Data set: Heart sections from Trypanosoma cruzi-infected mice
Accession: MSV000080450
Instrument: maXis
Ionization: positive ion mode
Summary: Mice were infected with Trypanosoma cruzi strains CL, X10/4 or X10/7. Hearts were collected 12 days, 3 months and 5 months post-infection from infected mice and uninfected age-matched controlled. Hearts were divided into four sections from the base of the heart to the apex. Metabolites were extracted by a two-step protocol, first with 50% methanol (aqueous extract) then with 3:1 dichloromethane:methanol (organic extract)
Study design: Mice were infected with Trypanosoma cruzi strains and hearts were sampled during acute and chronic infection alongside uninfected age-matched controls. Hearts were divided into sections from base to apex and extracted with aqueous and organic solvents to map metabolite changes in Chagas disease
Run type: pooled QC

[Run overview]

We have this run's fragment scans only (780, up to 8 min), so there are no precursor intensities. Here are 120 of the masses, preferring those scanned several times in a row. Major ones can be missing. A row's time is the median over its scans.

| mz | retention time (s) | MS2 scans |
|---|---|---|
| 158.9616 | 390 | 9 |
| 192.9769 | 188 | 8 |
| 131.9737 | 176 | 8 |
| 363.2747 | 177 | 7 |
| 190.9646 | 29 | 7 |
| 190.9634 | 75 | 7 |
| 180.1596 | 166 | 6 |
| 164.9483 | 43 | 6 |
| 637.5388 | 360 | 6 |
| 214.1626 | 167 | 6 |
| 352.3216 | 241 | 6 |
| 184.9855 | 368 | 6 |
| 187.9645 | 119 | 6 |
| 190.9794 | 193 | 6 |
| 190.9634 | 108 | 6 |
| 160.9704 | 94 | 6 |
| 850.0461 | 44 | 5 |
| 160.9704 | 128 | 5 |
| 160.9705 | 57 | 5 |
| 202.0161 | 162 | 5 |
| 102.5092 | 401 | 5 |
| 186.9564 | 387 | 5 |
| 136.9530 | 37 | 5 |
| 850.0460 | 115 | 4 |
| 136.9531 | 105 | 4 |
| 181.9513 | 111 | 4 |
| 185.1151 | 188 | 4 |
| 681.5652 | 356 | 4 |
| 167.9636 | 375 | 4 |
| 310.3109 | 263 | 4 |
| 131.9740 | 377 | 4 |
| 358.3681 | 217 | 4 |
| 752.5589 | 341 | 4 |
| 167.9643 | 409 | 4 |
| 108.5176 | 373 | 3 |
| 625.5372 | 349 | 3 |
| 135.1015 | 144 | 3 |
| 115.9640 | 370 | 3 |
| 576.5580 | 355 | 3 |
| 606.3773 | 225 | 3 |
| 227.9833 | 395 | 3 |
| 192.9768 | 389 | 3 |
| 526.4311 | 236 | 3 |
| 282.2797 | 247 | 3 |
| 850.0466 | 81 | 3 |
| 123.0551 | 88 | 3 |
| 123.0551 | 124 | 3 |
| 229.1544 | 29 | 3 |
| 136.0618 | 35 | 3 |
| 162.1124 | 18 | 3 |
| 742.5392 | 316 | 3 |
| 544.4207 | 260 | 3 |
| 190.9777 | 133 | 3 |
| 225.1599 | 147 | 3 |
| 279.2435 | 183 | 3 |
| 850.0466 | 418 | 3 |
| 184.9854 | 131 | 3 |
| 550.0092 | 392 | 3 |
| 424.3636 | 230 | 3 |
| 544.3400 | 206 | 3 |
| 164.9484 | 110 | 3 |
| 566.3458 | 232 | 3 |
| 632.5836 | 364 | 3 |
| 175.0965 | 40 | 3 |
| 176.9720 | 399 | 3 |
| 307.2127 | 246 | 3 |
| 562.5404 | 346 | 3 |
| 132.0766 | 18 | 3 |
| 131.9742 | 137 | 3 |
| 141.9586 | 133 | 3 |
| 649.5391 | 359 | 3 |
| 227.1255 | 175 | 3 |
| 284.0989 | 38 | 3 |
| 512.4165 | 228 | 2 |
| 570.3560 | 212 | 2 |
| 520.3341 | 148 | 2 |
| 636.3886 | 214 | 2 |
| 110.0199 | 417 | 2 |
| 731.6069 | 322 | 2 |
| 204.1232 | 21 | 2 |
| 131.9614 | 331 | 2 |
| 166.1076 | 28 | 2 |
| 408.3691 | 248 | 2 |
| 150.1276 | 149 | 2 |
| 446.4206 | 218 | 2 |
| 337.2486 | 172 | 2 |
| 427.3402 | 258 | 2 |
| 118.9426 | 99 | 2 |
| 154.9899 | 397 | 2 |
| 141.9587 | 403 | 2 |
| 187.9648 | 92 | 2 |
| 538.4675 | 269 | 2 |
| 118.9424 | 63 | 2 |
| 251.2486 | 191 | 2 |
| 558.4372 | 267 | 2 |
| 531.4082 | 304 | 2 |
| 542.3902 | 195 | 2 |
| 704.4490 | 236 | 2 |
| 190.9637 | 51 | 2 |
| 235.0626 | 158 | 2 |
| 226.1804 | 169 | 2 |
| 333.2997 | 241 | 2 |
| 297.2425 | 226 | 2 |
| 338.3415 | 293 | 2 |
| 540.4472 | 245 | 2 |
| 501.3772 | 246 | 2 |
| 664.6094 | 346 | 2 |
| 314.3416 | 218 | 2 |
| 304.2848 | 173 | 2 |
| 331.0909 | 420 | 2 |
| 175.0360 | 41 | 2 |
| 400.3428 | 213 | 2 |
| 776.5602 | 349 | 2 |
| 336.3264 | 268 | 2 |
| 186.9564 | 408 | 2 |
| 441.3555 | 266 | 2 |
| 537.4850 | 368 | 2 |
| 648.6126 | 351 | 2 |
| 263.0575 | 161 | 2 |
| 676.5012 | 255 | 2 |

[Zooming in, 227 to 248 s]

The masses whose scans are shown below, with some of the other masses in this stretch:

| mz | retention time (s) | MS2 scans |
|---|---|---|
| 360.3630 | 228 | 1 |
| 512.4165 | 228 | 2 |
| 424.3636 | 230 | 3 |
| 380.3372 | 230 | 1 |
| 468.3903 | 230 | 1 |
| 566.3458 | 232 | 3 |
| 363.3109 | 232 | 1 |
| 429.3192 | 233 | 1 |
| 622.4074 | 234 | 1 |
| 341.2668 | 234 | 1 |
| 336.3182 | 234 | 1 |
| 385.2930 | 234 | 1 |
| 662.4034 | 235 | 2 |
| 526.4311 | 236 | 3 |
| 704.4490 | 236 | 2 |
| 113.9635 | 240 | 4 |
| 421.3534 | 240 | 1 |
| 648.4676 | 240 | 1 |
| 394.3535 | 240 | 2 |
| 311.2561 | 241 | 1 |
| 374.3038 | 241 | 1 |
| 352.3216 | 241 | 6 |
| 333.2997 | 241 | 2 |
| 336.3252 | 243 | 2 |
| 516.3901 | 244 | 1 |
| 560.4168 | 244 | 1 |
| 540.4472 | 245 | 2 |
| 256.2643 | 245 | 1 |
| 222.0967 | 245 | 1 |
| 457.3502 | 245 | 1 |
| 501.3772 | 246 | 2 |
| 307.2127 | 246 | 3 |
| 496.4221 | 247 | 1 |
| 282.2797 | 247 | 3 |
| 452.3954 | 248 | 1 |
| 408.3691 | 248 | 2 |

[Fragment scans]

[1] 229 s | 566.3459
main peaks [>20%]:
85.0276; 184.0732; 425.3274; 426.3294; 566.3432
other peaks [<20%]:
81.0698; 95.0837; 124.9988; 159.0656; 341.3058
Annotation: Composition C27H53NO9P+; not identified further. Class: Glycerophospholipids.
Peak formulas, by exact mass:
- 81.0698 C6H9+
- 85.0276 C4H5O2+
- 124.9988 C2H6O4P+
- 159.0656 C7H11O4+
- 184.0732 C5H15NO4P+
- 341.3058 C21H41O3+
- 425.3274 C25H45O5+
- 566.3432 C27H53NO9P+ precursor

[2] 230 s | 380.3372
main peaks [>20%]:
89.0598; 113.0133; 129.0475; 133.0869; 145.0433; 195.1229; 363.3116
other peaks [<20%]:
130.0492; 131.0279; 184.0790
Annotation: [M+NH4]+ of C20H42O5; a weak lead is 3,6,9,12-Tetraoxatetracosan-1-ol, CCCCCCCCCCCCOCCOCCOCCOCCO or something close to it.
Peak formulas, by exact mass:
- 195.1229 C8H19O5+
- 363.3116 C20H43O5+

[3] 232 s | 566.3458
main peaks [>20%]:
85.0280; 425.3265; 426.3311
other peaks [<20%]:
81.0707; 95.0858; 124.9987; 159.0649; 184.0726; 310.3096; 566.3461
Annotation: Composition C27H53NO9P+; not identified further. Class: Glycerophospholipids.
Peak formulas, by exact mass:
- 81.0707 C6H9+
- 85.0280 C4H5O2+
- 95.0858 C7H11+
- 124.9987 C2H6O4P+
- 159.0649 C7H11O4+
- 184.0726 C5H15NO4P+
- 310.3096 C20H40NO+
- 425.3265 C25H45O5+
- 566.3461 C27H53NO9P+ precursor

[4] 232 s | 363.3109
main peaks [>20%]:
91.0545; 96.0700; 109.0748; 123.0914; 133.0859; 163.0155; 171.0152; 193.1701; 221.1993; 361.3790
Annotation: Comes out with scan 2, and together they fit one molecule, C20H42O5, as [M+NH4]+ there and [M+H]+ here. Without that clue: Formula: undetermined. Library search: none.

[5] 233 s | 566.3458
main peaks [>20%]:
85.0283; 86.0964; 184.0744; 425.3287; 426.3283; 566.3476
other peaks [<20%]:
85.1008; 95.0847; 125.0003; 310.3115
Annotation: Composition C27H53NO9P+; not identified further. Class: Glycerophospholipids.
Peak formulas, by exact mass:
- 85.0283 C4H5O2+
- 85.1008 C6H13+
- 86.0964 C5H12N+
- 95.0847 C7H11+
- 125.0003 C2H6O4P+
- 310.3115 C20H40NO+
- 425.3287 C25H45O5+
- 566.3476 C27H53NO9P+ precursor

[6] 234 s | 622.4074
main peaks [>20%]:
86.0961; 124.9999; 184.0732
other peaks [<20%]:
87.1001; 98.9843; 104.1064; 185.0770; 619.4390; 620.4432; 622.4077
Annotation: Ion C31H61NO9P+, likely [M]+ of C31H61NO9P; structure open. Class: Glycerophospholipids.
Peak formulas, by exact mass:
- 86.0961 C5H12N+
- 124.9999 C2H6O4P+
- 184.0732 C5H15NO4P+
- 622.4077 C31H61NO9P+ precursor

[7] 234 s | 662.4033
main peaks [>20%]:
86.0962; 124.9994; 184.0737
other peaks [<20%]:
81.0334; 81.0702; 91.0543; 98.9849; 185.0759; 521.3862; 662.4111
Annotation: Composition C33H61NO10P+; not identified further. Class: Glycerophospholipids.
Peak formulas, by exact mass:
- 81.0334 C5H5O+
- 81.0702 C6H9+
- 86.0962 C5H12N+
- 91.0543 C7H7+
- 98.9849 H4O4P+
- 124.9994 C2H6O4P+
- 521.3862 C31H53O6+

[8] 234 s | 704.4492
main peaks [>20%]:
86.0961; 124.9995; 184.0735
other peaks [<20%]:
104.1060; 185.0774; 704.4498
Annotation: A weak lead: PC 28:3;O2, C36H66NO10P, [M+H]+.
Peak formulas, by exact mass:
- 86.0961 C5H12N+
- 124.9995 C2H6O4P+
- 184.0735 C5H15NO4P+
- 704.4498 C36H67NO10P+ precursor

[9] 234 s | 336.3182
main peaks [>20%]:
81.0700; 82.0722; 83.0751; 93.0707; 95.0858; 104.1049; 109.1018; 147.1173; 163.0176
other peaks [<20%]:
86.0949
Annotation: Formula: undetermined. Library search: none.

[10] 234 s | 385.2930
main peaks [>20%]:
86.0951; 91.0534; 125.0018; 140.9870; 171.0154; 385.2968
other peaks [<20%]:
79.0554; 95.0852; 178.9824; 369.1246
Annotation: Appears at about the same time as scan 2, and the two masses fit one molecule, C20H42O5, as [M+NH4]+ there and [M+Na]+ here. Without that clue: Formula: undetermined. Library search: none.

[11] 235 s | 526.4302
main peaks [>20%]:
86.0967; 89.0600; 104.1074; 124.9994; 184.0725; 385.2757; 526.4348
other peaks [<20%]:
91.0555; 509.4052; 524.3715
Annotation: Neutral losses: NH3 to 509.4052. Formula: undetermined. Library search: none.

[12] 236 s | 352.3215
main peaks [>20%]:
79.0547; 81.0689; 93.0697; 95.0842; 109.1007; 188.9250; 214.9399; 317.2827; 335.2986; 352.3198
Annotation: Ion formula probably C22H42NO2+.
Peak formulas, by exact mass:
- 79.0547 C6H7+
- 81.0689 C6H9+
- 93.0697 C7H9+
- 95.0842 C7H11+
- 109.1007 C8H13+
- 317.2827 C22H37O+
- 352.3198 C22H42NO2+ precursor

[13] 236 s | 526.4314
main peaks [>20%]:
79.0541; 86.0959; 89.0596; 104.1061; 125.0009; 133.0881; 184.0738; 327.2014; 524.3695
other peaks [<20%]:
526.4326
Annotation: Formula: undetermined. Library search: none.

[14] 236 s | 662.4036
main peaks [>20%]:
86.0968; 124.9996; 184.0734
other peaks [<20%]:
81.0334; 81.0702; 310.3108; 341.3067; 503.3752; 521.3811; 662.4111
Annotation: Composition C33H61NO10P+; not identified further. Class: Glycerophospholipids.
Peak formulas, by exact mass:
- 81.0334 C5H5O+
- 81.0702 C6H9+
- 86.0968 C5H12N+
- 124.9996 C2H6O4P+
- 184.0734 C5H15NO4P+
- 310.3108 C20H40NO+
- 341.3067 C21H41O3+
- 503.3752 C31H51O5+
- 521.3811 C31H53O6+

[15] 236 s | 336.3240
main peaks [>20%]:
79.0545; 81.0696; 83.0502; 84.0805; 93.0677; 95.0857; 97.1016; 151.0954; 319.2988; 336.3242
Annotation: Ion formula probably C22H42NO+. This spectrum alone may not be enough to confirm it.
Peak formulas, by exact mass:
- 79.0545 C6H7+
- 81.0696 C6H9+
- 83.0502 C5H7O+
- 84.0805 C5H10N+
- 95.0857 C7H11+
- 97.1016 C7H13+
- 319.2988 C22H39O+
- 336.3242 C22H42NO+ precursor

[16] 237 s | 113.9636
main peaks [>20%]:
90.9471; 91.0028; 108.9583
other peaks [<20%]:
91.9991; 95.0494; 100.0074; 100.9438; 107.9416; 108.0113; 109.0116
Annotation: Likely iron adduct ion: FeC2H4NO+. A better scan would help confirm this.

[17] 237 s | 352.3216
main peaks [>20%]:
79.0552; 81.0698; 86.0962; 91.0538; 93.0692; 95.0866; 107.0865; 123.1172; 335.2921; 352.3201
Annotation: Ion formula probably C22H42NO2+.
Peak formulas, by exact mass:
- 79.0552 C6H7+
- 81.0698 C6H9+
- 86.0962 C5H12N+
- 91.0538 C7H7+
- 93.0692 C7H9+
- 95.0866 C7H11+
- 107.0865 C8H11+
- 123.1172 C9H15+
- 335.2921 C22H39O2+
- 352.3201 C22H42NO2+ precursor

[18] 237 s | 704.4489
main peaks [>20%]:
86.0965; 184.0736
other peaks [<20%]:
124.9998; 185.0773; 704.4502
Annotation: A weak lead: PC 28:3;O2, C36H66NO10P, [M+H]+.
Peak formulas, by exact mass:
- 86.0965 C5H12N+
- 124.9998 C2H6O4P+
- 704.4502 C36H67NO10P+ precursor

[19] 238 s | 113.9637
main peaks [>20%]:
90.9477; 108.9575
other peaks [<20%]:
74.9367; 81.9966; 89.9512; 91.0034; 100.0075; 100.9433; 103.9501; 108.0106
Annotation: Reads as inorganic or metal-containing ion.

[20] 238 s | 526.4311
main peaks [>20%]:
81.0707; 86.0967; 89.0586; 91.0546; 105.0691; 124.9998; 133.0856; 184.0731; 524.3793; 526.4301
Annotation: Formula: undetermined. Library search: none.

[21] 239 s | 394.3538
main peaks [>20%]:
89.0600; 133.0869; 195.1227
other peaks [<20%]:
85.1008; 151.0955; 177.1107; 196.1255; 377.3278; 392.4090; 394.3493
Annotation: Neutral losses: NH3 to 377.3278. Formula: undetermined. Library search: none.

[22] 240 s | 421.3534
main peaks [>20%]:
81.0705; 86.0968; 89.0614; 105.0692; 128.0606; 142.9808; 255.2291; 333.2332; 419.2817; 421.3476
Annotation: Formula: undetermined. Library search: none.

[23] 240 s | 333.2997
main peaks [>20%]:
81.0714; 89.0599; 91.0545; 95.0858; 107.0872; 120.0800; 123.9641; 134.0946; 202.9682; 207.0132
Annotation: Formula candidates: C19H41O4+ 0.27. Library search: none.

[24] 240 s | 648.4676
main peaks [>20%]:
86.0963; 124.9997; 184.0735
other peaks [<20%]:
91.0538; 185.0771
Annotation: [M+H]+ of PC 26:1, C34H66NO8P.
Peak formulas, by exact mass:
- 86.0963 C5H12N+
- 91.0538 C7H7+
- 124.9997 C2H6O4P+
- 184.0735 C5H15NO4P+

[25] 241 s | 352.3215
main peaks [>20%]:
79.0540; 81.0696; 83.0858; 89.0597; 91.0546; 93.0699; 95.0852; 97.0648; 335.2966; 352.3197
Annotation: A weak lead: FA 22:3, C22H38O2, [M+NH4]+.
Peak formulas, by exact mass:
- 79.0540 C6H7+
- 81.0696 C6H9+
- 83.0858 C6H11+
- 91.0546 C7H7+
- 93.0699 C7H9+
- 95.0852 C7H11+
- 97.0648 C6H9O+
- 335.2966 C22H39O2+
- 352.3197 C22H42NO2+ precursor

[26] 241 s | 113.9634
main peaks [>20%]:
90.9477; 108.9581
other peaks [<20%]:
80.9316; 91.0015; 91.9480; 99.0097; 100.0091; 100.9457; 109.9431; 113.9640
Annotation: Reads as inorganic or metal-containing ion.

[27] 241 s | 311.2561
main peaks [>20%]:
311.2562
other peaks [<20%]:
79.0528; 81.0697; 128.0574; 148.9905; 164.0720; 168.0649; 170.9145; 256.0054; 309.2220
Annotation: Ion formula probably C19H35O3+. A better scan would help confirm this.

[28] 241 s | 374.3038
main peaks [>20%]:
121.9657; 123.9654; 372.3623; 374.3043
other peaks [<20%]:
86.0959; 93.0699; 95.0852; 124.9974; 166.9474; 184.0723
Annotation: Composition C22H41NNaO2+; not identified further. This ion alone may not settle the call.

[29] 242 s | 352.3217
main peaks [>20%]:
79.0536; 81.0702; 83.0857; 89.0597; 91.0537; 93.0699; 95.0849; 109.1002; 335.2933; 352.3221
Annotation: Composition C22H42NO2+; not identified further.
Peak formulas, by exact mass:
- 79.0536 C6H7+
- 81.0702 C6H9+
- 83.0857 C6H11+
- 91.0537 C7H7+
- 93.0699 C7H9+
- 95.0849 C7H11+
- 109.1002 C8H13+
- 335.2933 C22H39O2+
- 352.3221 C22H42NO2+ precursor

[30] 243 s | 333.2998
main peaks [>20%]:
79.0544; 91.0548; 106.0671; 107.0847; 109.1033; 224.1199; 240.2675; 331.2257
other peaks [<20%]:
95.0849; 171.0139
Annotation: Formula: undetermined. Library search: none.

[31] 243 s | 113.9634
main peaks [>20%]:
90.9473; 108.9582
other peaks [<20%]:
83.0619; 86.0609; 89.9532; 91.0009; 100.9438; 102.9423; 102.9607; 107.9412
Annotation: Reads as inorganic or metal-containing ion.

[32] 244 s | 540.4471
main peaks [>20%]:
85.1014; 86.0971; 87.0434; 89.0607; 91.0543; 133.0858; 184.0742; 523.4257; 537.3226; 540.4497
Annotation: Formula: undetermined. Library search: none.

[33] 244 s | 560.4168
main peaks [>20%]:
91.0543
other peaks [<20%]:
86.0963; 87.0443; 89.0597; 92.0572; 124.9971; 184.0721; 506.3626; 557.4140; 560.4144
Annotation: Ion C30H58NO8+, likely [M+NH4]+ of C30H54O8; structure open. A better scan would help confirm this.
Peak formulas, by exact mass:
- 87.0443 C4H7O2+
- 91.0543 C7H7+
- 560.4144 C30H58NO8+ precursor

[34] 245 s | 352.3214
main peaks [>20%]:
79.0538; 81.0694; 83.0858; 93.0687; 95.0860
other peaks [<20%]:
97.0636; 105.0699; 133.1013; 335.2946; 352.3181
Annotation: Composition C22H42NO2+; not identified further.
Peak formulas, by exact mass:
- 79.0538 C6H7+
- 81.0694 C6H9+
- 83.0858 C6H11+
- 93.0687 C7H9+
- 95.0860 C7H11+
- 97.0636 C6H9O+
- 105.0699 C8H9+
- 133.1013 C10H13+
- 335.2946 C22H39O2+
- 352.3181 C22H42NO2+ precursor

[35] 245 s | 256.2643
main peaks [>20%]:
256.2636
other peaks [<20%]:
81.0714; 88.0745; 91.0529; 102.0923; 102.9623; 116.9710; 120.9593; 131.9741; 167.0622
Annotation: Ion formula probably C16H34NO+.

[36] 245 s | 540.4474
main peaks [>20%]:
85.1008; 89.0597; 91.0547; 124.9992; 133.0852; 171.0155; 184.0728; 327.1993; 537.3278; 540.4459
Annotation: Formula: undetermined. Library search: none.

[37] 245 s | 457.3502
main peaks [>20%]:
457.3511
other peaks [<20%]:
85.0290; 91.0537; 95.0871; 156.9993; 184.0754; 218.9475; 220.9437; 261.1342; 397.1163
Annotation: Formula: undetermined. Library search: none.

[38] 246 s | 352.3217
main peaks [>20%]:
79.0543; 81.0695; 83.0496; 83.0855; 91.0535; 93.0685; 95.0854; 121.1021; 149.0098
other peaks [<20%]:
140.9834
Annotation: Ion formula probably C22H42NO2+.
Peak formulas, by exact mass:
- 79.0543 C6H7+
- 81.0695 C6H9+
- 83.0496 C5H7O+
- 83.0855 C6H11+
- 91.0535 C7H7+
- 93.0685 C7H9+
- 95.0854 C7H11+
- 121.1021 C9H13+

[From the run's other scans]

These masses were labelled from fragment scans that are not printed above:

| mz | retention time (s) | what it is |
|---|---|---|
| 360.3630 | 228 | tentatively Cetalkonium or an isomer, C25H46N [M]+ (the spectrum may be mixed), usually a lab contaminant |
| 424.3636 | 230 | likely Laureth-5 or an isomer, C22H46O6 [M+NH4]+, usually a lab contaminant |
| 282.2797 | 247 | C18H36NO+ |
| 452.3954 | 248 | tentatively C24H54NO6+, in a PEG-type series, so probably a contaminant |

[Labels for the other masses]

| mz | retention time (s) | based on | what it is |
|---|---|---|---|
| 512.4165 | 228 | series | probably an ethoxylated polymer, in a series with steps of C2H4O |
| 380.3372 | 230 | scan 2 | tentatively 3,6,9,12-Tetraoxatetracosan-1-ol or an isomer, C20H42O5 [M+NH4]+, usually a lab contaminant |
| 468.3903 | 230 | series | probably an ethoxylated polymer, in a series with steps of C2H4O |
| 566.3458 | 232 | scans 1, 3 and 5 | C27H53NO9P+ |
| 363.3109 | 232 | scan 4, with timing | probably [M+H]+ of the molecule that gives 380.3372 (tentatively 3,6,9,12-Tetraoxatetracosan-1-ol or an isomer), usually a lab contaminant |
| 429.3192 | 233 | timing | probably [M+Na]+ of the molecule that gives 424.3636 (likely Laureth-5 or an isomer), usually a lab contaminant |
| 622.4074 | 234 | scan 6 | probably C31H61NO9P [M]+ |
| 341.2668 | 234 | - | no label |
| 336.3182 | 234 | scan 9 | no label |
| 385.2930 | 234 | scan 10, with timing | probably [M+Na]+ of the molecule that gives 380.3372 (tentatively 3,6,9,12-Tetraoxatetracosan-1-ol or an isomer), usually a lab contaminant |
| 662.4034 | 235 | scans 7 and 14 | C33H61NO10P+ |
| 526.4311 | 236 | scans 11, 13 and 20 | no label |
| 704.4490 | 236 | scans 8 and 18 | tentatively PC 28:3;O2, C36H66NO10P [M+H]+ |
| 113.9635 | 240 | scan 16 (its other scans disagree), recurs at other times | probably an iron adduct ion (perhaps background, or a peak's tail) |
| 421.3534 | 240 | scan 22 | no label |
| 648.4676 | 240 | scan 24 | PC 26:1, C34H66NO8P [M+H]+ |
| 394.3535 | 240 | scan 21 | no label |
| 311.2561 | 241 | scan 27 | tentatively C19H35O3+ |
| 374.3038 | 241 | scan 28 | probably C22H41NNaO2+ |
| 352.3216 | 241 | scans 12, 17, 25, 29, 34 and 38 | tentatively FA 22:3, C22H38O2 [M+NH4]+ |
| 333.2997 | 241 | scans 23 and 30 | no label |
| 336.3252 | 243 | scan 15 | tentatively C22H42NO+ |
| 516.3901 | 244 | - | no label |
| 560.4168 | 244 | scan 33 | probably C30H54O8 [M+NH4]+ |
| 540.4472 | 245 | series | probably an ethoxylated polymer, in a series with steps of C2H4O |
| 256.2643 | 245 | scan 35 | tentatively C16H34NO+ |
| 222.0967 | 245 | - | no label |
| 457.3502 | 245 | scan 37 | no label |
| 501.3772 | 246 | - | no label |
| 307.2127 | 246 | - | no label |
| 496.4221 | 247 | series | probably an ethoxylated polymer, in a series with steps of C2H4O |
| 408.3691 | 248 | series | probably an ethoxylated polymer, in a series with steps of C2H4O |

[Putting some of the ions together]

- At 230 s, 2 masses probably come from one molecule, likely Laureth-5 or an isomer (C22H46O6), usually a lab contaminant: 424.3636 [M+NH4]+ and 429.3192 [M+Na]+.
- At 230 s, 3 masses probably come from one molecule, tentatively 3,6,9,12-Tetraoxatetracosan-1-ol or an isomer (C20H42O5), usually a lab contaminant: 380.3372 [M+NH4]+, 363.3109 [M+H]+ and 385.2930 [M+Na]+.